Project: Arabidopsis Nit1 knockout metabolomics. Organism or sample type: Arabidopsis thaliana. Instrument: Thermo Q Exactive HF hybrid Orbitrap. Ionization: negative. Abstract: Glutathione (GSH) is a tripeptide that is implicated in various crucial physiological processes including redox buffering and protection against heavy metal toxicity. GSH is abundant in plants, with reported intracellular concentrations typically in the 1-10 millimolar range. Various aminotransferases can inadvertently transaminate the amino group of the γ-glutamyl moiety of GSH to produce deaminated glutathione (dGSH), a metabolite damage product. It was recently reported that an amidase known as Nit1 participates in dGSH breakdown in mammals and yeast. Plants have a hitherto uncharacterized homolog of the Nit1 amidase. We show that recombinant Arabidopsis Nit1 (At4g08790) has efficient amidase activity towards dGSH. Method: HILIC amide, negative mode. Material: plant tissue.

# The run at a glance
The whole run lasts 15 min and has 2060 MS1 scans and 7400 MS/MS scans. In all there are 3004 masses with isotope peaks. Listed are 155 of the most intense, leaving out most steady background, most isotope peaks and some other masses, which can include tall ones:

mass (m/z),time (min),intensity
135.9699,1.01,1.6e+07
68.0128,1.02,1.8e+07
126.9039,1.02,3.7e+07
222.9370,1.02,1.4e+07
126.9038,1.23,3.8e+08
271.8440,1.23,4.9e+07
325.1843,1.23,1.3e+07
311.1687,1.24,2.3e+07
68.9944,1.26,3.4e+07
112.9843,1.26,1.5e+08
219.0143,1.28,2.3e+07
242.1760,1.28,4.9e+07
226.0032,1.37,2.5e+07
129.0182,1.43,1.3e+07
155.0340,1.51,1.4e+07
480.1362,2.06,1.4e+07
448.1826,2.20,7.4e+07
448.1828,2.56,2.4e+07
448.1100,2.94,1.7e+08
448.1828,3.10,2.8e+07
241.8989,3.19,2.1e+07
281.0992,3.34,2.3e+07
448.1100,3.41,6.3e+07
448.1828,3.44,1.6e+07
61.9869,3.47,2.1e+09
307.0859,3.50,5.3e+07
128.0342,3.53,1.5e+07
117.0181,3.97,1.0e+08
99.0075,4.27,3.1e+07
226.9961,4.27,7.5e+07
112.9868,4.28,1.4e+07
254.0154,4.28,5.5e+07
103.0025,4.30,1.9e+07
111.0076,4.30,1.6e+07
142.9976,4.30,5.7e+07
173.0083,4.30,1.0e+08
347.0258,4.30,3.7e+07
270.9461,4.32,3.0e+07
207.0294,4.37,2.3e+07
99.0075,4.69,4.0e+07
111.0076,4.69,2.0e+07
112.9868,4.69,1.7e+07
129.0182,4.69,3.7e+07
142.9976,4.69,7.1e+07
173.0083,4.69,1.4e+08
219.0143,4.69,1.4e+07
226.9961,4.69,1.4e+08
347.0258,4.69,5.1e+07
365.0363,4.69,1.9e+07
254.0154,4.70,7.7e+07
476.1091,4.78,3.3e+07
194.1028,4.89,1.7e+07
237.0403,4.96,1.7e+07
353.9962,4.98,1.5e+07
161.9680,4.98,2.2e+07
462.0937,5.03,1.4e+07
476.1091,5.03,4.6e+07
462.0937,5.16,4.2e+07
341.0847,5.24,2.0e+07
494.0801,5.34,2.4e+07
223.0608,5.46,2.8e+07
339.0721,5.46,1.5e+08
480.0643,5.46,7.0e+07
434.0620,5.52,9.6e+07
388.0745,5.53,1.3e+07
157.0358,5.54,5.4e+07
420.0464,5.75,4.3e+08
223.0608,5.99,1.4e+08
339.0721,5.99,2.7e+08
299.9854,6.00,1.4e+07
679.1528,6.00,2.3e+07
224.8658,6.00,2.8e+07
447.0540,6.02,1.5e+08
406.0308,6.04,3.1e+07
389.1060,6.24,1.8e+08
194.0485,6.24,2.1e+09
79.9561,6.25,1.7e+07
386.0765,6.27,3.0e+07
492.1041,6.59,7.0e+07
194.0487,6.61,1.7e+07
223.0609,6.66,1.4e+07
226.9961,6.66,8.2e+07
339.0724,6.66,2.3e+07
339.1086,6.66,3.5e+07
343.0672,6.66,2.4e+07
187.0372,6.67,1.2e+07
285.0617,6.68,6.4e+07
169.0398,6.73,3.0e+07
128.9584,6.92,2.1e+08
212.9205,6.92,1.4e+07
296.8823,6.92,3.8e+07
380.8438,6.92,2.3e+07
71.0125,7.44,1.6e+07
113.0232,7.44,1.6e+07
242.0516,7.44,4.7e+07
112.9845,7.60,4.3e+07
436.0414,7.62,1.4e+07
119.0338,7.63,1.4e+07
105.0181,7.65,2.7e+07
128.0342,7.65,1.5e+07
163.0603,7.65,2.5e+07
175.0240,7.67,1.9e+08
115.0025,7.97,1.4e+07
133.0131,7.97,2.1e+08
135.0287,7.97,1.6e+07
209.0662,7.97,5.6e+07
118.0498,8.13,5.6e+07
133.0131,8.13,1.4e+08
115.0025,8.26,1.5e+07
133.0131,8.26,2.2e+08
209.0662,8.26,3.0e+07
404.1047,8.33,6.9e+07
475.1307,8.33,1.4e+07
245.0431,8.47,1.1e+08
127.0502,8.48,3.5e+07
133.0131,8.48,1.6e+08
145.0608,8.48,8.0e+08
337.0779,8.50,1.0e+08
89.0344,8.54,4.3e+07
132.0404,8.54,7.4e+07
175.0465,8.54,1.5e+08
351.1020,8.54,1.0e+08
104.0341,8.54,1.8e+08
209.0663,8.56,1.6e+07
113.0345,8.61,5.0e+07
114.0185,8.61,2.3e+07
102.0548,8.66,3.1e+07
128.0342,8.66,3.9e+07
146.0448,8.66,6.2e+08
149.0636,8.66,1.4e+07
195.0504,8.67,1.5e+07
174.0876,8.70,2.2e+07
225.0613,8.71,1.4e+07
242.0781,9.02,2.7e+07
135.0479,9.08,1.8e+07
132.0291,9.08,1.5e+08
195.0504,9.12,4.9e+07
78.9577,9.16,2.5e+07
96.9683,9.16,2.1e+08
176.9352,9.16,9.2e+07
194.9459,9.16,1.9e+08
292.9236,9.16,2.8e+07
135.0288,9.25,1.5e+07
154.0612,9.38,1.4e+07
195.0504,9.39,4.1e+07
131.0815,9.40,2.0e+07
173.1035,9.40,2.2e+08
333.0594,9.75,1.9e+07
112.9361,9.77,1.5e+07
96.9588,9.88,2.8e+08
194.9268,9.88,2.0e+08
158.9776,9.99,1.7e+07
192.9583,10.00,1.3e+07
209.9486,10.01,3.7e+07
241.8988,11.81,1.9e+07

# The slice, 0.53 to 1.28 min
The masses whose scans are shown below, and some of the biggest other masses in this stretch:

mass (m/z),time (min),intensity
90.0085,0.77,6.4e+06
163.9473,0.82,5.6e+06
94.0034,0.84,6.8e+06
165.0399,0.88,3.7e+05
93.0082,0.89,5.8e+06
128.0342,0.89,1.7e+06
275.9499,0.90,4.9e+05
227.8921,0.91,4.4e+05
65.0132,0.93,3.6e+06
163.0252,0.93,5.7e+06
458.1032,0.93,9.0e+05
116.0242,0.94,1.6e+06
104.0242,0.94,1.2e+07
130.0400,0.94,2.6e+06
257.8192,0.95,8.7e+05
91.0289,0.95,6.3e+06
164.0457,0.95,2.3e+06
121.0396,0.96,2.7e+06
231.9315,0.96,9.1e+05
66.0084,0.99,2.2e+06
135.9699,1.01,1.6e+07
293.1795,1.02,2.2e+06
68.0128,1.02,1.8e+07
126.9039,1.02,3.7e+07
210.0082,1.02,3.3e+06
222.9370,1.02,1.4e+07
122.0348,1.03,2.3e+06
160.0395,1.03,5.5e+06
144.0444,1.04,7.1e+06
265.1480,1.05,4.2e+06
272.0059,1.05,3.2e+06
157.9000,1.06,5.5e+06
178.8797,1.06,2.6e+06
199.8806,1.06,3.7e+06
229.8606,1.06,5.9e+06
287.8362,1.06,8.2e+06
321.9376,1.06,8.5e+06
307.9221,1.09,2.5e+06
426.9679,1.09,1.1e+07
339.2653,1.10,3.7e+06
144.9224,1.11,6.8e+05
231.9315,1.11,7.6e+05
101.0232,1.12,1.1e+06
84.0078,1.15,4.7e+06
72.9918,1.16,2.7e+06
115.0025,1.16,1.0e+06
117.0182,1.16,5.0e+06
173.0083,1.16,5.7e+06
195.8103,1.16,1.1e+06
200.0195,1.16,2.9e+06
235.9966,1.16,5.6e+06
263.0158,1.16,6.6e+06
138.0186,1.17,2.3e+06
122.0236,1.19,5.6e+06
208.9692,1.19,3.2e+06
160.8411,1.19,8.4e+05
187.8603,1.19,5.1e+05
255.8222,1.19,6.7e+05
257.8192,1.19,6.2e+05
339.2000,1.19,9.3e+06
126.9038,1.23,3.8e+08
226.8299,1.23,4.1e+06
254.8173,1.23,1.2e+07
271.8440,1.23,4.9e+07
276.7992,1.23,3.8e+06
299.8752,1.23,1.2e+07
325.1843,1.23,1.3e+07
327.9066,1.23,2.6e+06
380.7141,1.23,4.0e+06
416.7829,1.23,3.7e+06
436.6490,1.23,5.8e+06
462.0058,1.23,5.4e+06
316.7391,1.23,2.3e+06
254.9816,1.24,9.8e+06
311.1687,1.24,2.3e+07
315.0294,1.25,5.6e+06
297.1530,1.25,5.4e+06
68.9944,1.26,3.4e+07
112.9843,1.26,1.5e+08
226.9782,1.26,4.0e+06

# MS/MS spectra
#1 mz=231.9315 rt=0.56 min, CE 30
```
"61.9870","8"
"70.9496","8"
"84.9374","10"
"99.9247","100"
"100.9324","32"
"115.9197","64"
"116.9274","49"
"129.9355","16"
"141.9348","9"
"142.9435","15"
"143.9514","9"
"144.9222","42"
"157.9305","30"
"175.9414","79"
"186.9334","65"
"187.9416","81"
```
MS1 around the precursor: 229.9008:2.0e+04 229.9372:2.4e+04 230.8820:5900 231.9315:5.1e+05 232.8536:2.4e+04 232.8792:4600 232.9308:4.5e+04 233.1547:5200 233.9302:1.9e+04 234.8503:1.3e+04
Likely inorganic or metal-containing ion.

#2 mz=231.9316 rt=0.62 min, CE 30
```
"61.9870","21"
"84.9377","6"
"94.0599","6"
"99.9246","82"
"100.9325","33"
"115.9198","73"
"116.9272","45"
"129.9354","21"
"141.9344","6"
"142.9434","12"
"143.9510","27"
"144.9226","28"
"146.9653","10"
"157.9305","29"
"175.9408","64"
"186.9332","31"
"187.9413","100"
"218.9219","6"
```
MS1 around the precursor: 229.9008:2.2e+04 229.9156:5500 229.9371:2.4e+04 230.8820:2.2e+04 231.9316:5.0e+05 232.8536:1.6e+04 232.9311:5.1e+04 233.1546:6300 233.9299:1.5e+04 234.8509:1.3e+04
Likely inorganic or metal-containing ion.

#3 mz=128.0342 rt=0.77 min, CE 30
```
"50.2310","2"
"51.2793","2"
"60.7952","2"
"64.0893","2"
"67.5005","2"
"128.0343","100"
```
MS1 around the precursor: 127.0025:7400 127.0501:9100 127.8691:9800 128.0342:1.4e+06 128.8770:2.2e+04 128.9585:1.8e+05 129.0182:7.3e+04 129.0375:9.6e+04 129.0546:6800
Tentative composition C5H6NO3-. This scan alone may not settle the call.

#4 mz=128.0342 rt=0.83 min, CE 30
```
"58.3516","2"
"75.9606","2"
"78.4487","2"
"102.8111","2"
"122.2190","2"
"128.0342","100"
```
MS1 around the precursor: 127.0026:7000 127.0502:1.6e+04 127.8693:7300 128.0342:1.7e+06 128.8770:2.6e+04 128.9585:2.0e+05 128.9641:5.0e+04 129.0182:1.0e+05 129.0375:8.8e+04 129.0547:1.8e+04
Tentative composition C5H6NO3-. This scan alone may not settle the call.

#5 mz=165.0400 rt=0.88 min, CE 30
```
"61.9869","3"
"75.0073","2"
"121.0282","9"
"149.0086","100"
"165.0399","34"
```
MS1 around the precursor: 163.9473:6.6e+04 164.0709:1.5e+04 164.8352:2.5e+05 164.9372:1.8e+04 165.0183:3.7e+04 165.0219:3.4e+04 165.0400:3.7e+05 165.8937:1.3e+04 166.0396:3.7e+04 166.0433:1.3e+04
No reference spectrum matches. Candidate ion formulas, none certain: C6H5N4O2-, score 0.28.

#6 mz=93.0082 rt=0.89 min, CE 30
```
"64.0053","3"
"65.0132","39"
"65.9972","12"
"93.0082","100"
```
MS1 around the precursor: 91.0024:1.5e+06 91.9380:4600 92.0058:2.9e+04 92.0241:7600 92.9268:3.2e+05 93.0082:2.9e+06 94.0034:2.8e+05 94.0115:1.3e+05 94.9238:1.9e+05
Tentatively 2-(hydroxymethylidene)propanedinitrile, N#CC(C#N)=CO (C4H2N2O, [M-H]-).
Possible structures for C4H2N2O [M-H]- (probability):
- 2-(hydroxymethylidene)propanedinitrile, N#CC(C#N)=CO: 52%
- something else: 48%
Assigned peaks:
- 65.0132 = C3HN2- (loss of CO)
- 65.9972 = C3NO- (loss of HCN)
- 93.0082 = precursor

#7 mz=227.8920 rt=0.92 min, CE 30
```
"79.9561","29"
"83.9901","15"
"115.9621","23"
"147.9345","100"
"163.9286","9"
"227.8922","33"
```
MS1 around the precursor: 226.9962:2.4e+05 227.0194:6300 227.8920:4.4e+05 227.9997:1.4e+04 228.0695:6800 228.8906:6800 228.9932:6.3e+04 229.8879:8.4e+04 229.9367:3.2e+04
Likely inorganic or metal-containing ion.

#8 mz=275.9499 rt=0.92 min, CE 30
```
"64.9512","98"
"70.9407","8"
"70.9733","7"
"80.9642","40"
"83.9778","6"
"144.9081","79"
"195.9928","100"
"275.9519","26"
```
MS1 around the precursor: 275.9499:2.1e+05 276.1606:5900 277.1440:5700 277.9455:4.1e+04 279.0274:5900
Likely inorganic or metal-containing ion.

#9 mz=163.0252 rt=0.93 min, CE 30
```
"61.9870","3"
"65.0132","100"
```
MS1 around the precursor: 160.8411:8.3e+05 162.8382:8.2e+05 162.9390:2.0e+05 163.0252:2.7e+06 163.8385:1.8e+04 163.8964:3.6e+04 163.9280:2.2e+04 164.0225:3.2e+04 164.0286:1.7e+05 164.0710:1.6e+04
Composition C5H7O6-; not identified further. Another ion of the same compound would help confirm this. Some main peaks are unassigned, so the spectrum may be mixed.

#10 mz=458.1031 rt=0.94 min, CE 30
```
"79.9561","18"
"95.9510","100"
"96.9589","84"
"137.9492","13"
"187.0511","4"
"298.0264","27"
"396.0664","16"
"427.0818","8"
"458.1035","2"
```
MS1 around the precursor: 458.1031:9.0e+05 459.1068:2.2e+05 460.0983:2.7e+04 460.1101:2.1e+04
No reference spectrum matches. Candidate ion formulas, none certain: C21H20N3O7S-, score 0.21; C19H25NO8PS-, score 0.10.

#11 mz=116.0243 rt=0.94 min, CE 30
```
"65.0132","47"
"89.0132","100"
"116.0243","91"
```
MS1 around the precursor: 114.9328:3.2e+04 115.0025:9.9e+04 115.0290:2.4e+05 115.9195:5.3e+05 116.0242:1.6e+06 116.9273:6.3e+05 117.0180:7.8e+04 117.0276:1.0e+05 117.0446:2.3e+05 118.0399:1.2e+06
C6H2N3-; most likely C6H3N3 as [M-H]-. No structure assigned. This scan alone may not settle the call.

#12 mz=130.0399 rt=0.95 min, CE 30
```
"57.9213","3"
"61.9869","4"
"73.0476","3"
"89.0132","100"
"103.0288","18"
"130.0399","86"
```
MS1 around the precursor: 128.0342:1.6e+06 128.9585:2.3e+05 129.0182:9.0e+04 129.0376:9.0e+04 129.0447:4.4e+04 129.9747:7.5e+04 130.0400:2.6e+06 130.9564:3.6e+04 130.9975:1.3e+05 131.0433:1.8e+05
C7H4N3-; most likely C7H5N3 as [M-H]-. No structure assigned.

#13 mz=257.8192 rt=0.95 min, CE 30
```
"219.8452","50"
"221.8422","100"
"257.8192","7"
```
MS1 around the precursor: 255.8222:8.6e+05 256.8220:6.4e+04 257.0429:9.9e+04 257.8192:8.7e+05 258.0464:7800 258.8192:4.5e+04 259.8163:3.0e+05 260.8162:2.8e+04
Likely inorganic or metal-containing ion. This scan alone may not settle the call.

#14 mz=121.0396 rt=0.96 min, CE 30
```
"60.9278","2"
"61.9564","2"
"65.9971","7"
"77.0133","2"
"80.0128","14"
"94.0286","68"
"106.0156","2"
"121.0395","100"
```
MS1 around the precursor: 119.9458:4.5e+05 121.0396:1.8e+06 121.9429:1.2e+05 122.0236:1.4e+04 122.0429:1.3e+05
C6H5N2O-; most likely C6H6N2O as [M-H]-. No structure assigned.
Assigned peaks:
- 65.9971 = C3NO- (loss of C3H5N)
- 80.0128 = C4H2NO- (loss of C2H3N)
- 94.0286 = C5H4NO- (loss of HCN)
- 121.0395 = precursor

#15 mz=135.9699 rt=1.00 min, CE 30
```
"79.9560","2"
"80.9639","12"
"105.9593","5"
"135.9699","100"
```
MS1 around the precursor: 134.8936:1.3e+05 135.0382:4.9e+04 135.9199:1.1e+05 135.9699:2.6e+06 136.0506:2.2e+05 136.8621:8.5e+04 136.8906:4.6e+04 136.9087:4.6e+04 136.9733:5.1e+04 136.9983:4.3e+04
C2H2NO4S-; most likely C2H3NO4S as [M-H]-. No structure assigned.
Possible structures for C2H3NO4S [M-H]- (probability):
- isocyanatomethanesulfonic acid, O=C=NCS(=O)(=O)O: 19%
- O=C1COS(=O)(=O)N1 (in silico): 5%
- something else: 76%
Assigned peaks:
- 80.9639 = HO3S- (loss of C2HNO)
- 105.9593 = CNO3S- (loss of CH2O)
- 135.9699 = precursor

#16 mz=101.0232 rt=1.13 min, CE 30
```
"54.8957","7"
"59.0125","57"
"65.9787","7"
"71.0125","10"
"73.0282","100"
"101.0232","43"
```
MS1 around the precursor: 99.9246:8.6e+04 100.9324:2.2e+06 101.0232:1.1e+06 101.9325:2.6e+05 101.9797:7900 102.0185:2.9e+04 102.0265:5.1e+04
Composition C4H5O3-; not identified further.
Assigned peaks:
- 59.0125 = C2H3O2- (loss of C2H2O)
- 71.0125 = C3H3O2- (loss of CH2O)
- 73.0282 = C3H5O2- (loss of CO)
- 101.0232 = precursor

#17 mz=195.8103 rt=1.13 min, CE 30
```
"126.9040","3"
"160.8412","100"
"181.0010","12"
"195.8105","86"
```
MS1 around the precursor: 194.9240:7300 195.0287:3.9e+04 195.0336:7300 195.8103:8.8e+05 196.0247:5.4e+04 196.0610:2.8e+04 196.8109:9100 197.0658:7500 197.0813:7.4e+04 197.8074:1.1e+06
Likely inorganic or metal-containing ion.

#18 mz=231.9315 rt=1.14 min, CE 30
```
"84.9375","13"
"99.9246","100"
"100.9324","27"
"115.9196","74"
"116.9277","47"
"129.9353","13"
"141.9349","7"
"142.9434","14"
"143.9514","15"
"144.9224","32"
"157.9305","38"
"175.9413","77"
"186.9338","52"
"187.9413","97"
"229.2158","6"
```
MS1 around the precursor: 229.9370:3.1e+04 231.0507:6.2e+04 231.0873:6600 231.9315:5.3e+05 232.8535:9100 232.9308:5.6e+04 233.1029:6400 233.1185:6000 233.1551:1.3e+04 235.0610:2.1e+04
Likely inorganic or metal-containing ion.

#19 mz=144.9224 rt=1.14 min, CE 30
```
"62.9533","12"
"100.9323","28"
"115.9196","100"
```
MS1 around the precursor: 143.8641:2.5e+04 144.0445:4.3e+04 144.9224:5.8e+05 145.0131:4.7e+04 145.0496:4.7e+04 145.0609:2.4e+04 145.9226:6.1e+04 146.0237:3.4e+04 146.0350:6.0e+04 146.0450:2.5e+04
Likely inorganic or metal-containing ion. This scan alone may not settle the call.

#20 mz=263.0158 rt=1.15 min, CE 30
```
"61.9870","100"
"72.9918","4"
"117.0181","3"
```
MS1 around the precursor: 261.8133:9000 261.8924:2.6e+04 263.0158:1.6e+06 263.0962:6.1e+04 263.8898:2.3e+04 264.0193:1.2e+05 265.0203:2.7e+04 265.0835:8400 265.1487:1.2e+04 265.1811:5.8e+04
Likely inorganic or metal-containing ion. This scan alone may not settle the call.

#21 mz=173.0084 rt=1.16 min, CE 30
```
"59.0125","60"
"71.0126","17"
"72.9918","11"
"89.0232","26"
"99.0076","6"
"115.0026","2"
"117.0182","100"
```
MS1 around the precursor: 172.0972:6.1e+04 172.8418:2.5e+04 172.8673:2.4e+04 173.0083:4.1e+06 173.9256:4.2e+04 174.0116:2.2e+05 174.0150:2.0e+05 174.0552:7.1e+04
Composition C6H5O6-; not identified further. Another ion of the same compound would help confirm this.
Assigned peaks:
- 59.0125 = C2H3O2-
- 71.0126 = C3H3O2-
- 72.9918 = C2HO3-
- 89.0232 = C3H5O3- (loss of C3O3)
- 99.0076 = C4H3O3- (loss of C2H2O3)
- 117.0182 = C4H5O4- (loss of C2O2)

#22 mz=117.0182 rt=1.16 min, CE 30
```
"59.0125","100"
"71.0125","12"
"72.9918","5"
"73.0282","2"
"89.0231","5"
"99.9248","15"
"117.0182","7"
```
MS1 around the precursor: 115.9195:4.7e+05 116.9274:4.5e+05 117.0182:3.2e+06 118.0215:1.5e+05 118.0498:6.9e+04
Composition C4H5O4-; not identified further.
Assigned peaks:
- 59.0125 = C2H3O2- (loss of C2H2O2)
- 71.0125 = C3H3O2- (loss of CH2O2)
- 72.9918 = C2HO3- (loss of C2H4O)
- 89.0231 = C3H5O3- (loss of CO)
- 117.0182 = precursor

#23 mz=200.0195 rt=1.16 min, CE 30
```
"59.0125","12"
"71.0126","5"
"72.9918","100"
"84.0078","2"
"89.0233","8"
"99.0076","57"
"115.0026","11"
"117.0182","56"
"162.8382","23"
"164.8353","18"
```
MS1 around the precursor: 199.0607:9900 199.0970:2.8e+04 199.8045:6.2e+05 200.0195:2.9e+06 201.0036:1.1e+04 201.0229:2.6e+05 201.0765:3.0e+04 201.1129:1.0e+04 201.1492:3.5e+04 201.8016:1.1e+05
Level 4: C7H7NO6 | [M-H]-.
Assigned peaks:
- 59.0125 = C2H3O2-
- 71.0126 = C3H3O2-
- 72.9918 = C2HO3-
- 99.0076 = C4H3O3-
- 115.0026 = C4H3O4- (loss of C3H3NO2)
- 117.0182 = C4H5O4- (loss of C3HNO2)

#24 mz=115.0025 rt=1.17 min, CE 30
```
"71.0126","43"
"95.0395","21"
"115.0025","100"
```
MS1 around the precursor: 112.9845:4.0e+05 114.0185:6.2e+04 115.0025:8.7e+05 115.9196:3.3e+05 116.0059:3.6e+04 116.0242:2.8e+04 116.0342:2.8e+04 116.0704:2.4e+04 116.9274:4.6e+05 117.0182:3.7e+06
Tentatively Fumaric acid, O=C(O)C=CC(=O)O (C4H4O4, [M-H]-). This scan alone may not settle the call.
Possible structures for C4H4O4 [M-H]- (probability):
- Fumaric acid, O=C(O)C=CC(=O)O: 62%
- something else: 38%
Assigned peaks:
- 71.0126 = C3H3O2- (loss of CO2)
- 115.0025 = precursor

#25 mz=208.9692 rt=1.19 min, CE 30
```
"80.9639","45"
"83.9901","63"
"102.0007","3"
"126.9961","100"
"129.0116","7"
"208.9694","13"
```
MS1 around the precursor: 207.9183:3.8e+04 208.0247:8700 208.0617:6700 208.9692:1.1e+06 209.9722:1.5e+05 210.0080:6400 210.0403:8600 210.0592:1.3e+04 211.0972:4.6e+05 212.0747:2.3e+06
Composition C4H5N2O4S2-; not identified further.
Assigned peaks:
- 80.9639 = HO3S-
- 83.9901 = C3H2NS-
- 126.9961 = C4H3N2OS- (loss of H2O3S)
- 129.0116 = C4H5N2OS- (loss of SO3)
- 208.9694 = precursor

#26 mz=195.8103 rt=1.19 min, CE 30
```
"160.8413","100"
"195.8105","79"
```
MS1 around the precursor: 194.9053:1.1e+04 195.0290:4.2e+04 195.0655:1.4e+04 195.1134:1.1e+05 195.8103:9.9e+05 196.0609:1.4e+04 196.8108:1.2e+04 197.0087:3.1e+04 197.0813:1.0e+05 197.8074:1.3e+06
Likely inorganic or metal-containing ion.

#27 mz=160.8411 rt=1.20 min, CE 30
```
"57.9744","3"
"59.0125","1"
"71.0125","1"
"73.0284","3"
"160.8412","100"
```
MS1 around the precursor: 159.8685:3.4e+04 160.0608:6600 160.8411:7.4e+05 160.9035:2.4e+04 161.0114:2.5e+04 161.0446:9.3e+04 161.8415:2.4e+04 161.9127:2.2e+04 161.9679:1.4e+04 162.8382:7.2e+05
Likely inorganic or metal-containing ion. This scan alone may not settle the call.

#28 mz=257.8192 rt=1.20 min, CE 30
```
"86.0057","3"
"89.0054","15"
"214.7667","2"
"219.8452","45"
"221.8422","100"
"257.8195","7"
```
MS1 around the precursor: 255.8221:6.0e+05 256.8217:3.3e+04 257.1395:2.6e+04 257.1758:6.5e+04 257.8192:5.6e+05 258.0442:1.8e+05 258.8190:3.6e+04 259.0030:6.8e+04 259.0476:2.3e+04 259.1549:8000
Likely inorganic or metal-containing ion.

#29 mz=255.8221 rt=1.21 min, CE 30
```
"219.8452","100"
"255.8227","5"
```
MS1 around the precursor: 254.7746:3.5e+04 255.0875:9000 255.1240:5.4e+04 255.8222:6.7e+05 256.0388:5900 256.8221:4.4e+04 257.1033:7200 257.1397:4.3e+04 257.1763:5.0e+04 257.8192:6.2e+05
Likely inorganic or metal-containing ion. This scan alone may not settle the call.

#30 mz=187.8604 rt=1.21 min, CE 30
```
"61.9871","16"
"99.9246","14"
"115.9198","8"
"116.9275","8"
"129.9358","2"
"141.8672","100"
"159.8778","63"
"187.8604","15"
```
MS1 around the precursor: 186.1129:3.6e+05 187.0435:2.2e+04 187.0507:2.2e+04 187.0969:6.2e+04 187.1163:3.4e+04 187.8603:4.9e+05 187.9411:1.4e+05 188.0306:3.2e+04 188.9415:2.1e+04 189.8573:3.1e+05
Likely inorganic or metal-containing ion.

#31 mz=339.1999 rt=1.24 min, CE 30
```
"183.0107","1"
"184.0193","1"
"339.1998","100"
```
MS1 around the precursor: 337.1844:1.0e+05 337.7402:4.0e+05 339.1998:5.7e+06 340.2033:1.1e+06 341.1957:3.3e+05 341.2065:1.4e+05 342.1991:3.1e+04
C19H31O3S-; most likely C19H32O3S as [M-H]-. No structure assigned.
Assigned peaks:
- 183.0107 = C8H7O3S-
- 339.1998 = precursor

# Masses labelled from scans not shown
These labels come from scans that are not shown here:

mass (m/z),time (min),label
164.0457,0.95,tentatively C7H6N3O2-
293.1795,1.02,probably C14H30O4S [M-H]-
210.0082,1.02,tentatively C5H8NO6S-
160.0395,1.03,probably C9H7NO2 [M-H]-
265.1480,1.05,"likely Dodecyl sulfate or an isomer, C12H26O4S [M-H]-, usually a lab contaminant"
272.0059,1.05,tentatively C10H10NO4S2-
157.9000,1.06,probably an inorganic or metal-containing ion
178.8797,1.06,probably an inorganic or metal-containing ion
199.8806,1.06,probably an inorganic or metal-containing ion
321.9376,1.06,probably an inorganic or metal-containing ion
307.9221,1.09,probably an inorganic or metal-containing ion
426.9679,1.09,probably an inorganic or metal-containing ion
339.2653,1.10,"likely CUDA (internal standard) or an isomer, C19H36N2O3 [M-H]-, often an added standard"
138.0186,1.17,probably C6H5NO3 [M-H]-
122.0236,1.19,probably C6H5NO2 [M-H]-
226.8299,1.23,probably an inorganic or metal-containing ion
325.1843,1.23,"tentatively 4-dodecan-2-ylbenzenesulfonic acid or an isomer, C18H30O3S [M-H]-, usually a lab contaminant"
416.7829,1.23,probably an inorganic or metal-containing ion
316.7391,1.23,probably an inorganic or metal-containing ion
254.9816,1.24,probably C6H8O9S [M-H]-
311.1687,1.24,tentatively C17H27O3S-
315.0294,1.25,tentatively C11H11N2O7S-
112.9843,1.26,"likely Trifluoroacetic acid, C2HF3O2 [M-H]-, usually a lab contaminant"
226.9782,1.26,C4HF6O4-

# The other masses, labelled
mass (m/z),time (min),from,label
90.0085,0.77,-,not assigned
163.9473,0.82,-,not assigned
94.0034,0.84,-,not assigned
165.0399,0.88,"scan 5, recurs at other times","not assigned (perhaps background, or a peak's tail)"
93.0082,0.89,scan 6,"tentatively 2-(hydroxymethylidene)propanedinitrile, C4H2N2O [M-H]-"
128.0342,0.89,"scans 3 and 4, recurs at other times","tentatively C5H6NO3- (perhaps background, or a peak's tail)"
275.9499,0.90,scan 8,probably an inorganic or metal-containing ion
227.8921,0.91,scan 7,probably an inorganic or metal-containing ion
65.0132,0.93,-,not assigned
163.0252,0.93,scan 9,probably C5H7O6- (the spectrum may be mixed)
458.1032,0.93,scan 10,not assigned
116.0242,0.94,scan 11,probably C6H3N3 [M-H]-
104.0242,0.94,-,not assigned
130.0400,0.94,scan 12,probably C7H5N3 [M-H]-
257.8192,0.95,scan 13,probably an inorganic or metal-containing ion
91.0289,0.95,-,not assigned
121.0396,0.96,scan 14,probably C6H6N2O [M-H]-
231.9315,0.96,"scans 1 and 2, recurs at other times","probably an inorganic or metal-containing ion (perhaps background, or a peak's tail)"
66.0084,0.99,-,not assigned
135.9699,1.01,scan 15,probably C2H3NO4S [M-H]-
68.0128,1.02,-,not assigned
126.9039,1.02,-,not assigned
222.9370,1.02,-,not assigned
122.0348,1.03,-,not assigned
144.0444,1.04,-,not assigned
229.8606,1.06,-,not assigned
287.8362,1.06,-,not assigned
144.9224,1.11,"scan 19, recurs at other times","probably an inorganic or metal-containing ion (perhaps background, or a peak's tail)"
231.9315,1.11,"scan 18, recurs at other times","probably an inorganic or metal-containing ion (perhaps background, or a peak's tail)"
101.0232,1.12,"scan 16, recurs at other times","C4H5O3- (perhaps background, or a peak's tail)"
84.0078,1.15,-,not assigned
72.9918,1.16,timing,probably an in-source fragment of the molecule that gives 200.0195 (C7H7NO6)
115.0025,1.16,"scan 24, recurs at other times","tentatively Fumaric acid, C4H4O4 [M-H]- (perhaps background, or a peak's tail)"
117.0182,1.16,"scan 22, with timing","C4H5O4-, probably an in-source fragment of the molecule that gives 200.0195 (C7H7NO6)"
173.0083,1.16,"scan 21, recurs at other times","probably C6H5O6- (perhaps background, or a peak's tail)"
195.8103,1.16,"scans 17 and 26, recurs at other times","probably an inorganic or metal-containing ion (perhaps background, or a peak's tail)"
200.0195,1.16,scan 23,probably C7H7NO6 [M-H]-
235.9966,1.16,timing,probably [M+Cl]- of the molecule that gives 200.0195 (C7H7NO6)
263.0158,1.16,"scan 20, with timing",probably [M+NO3]- of the molecule that gives 200.0195 (C7H7NO6)
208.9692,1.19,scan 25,C4H5N2O4S2-
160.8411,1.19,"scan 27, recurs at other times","probably an inorganic or metal-containing ion (perhaps background, or a peak's tail)"
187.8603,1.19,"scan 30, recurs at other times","probably an inorganic or metal-containing ion (perhaps background, or a peak's tail)"
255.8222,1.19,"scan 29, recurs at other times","probably an inorganic or metal-containing ion (perhaps background, or a peak's tail)"
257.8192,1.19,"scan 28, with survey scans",probably an isotope peak of 255.8222
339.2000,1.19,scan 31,probably C19H32O3S [M-H]-
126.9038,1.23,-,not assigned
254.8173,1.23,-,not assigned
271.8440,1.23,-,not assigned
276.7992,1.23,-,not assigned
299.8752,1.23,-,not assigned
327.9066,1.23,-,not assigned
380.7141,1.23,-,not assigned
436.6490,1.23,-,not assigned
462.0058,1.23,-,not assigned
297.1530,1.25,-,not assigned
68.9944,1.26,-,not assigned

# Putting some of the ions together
- At 1.16 min, 5 masses probably come from one molecule, C7H7NO6: 200.0195 [M-H]-, 235.9966 [M+Cl]-, 263.0158 [M+NO3]-, 72.9918 fragment and 117.0182 fragment.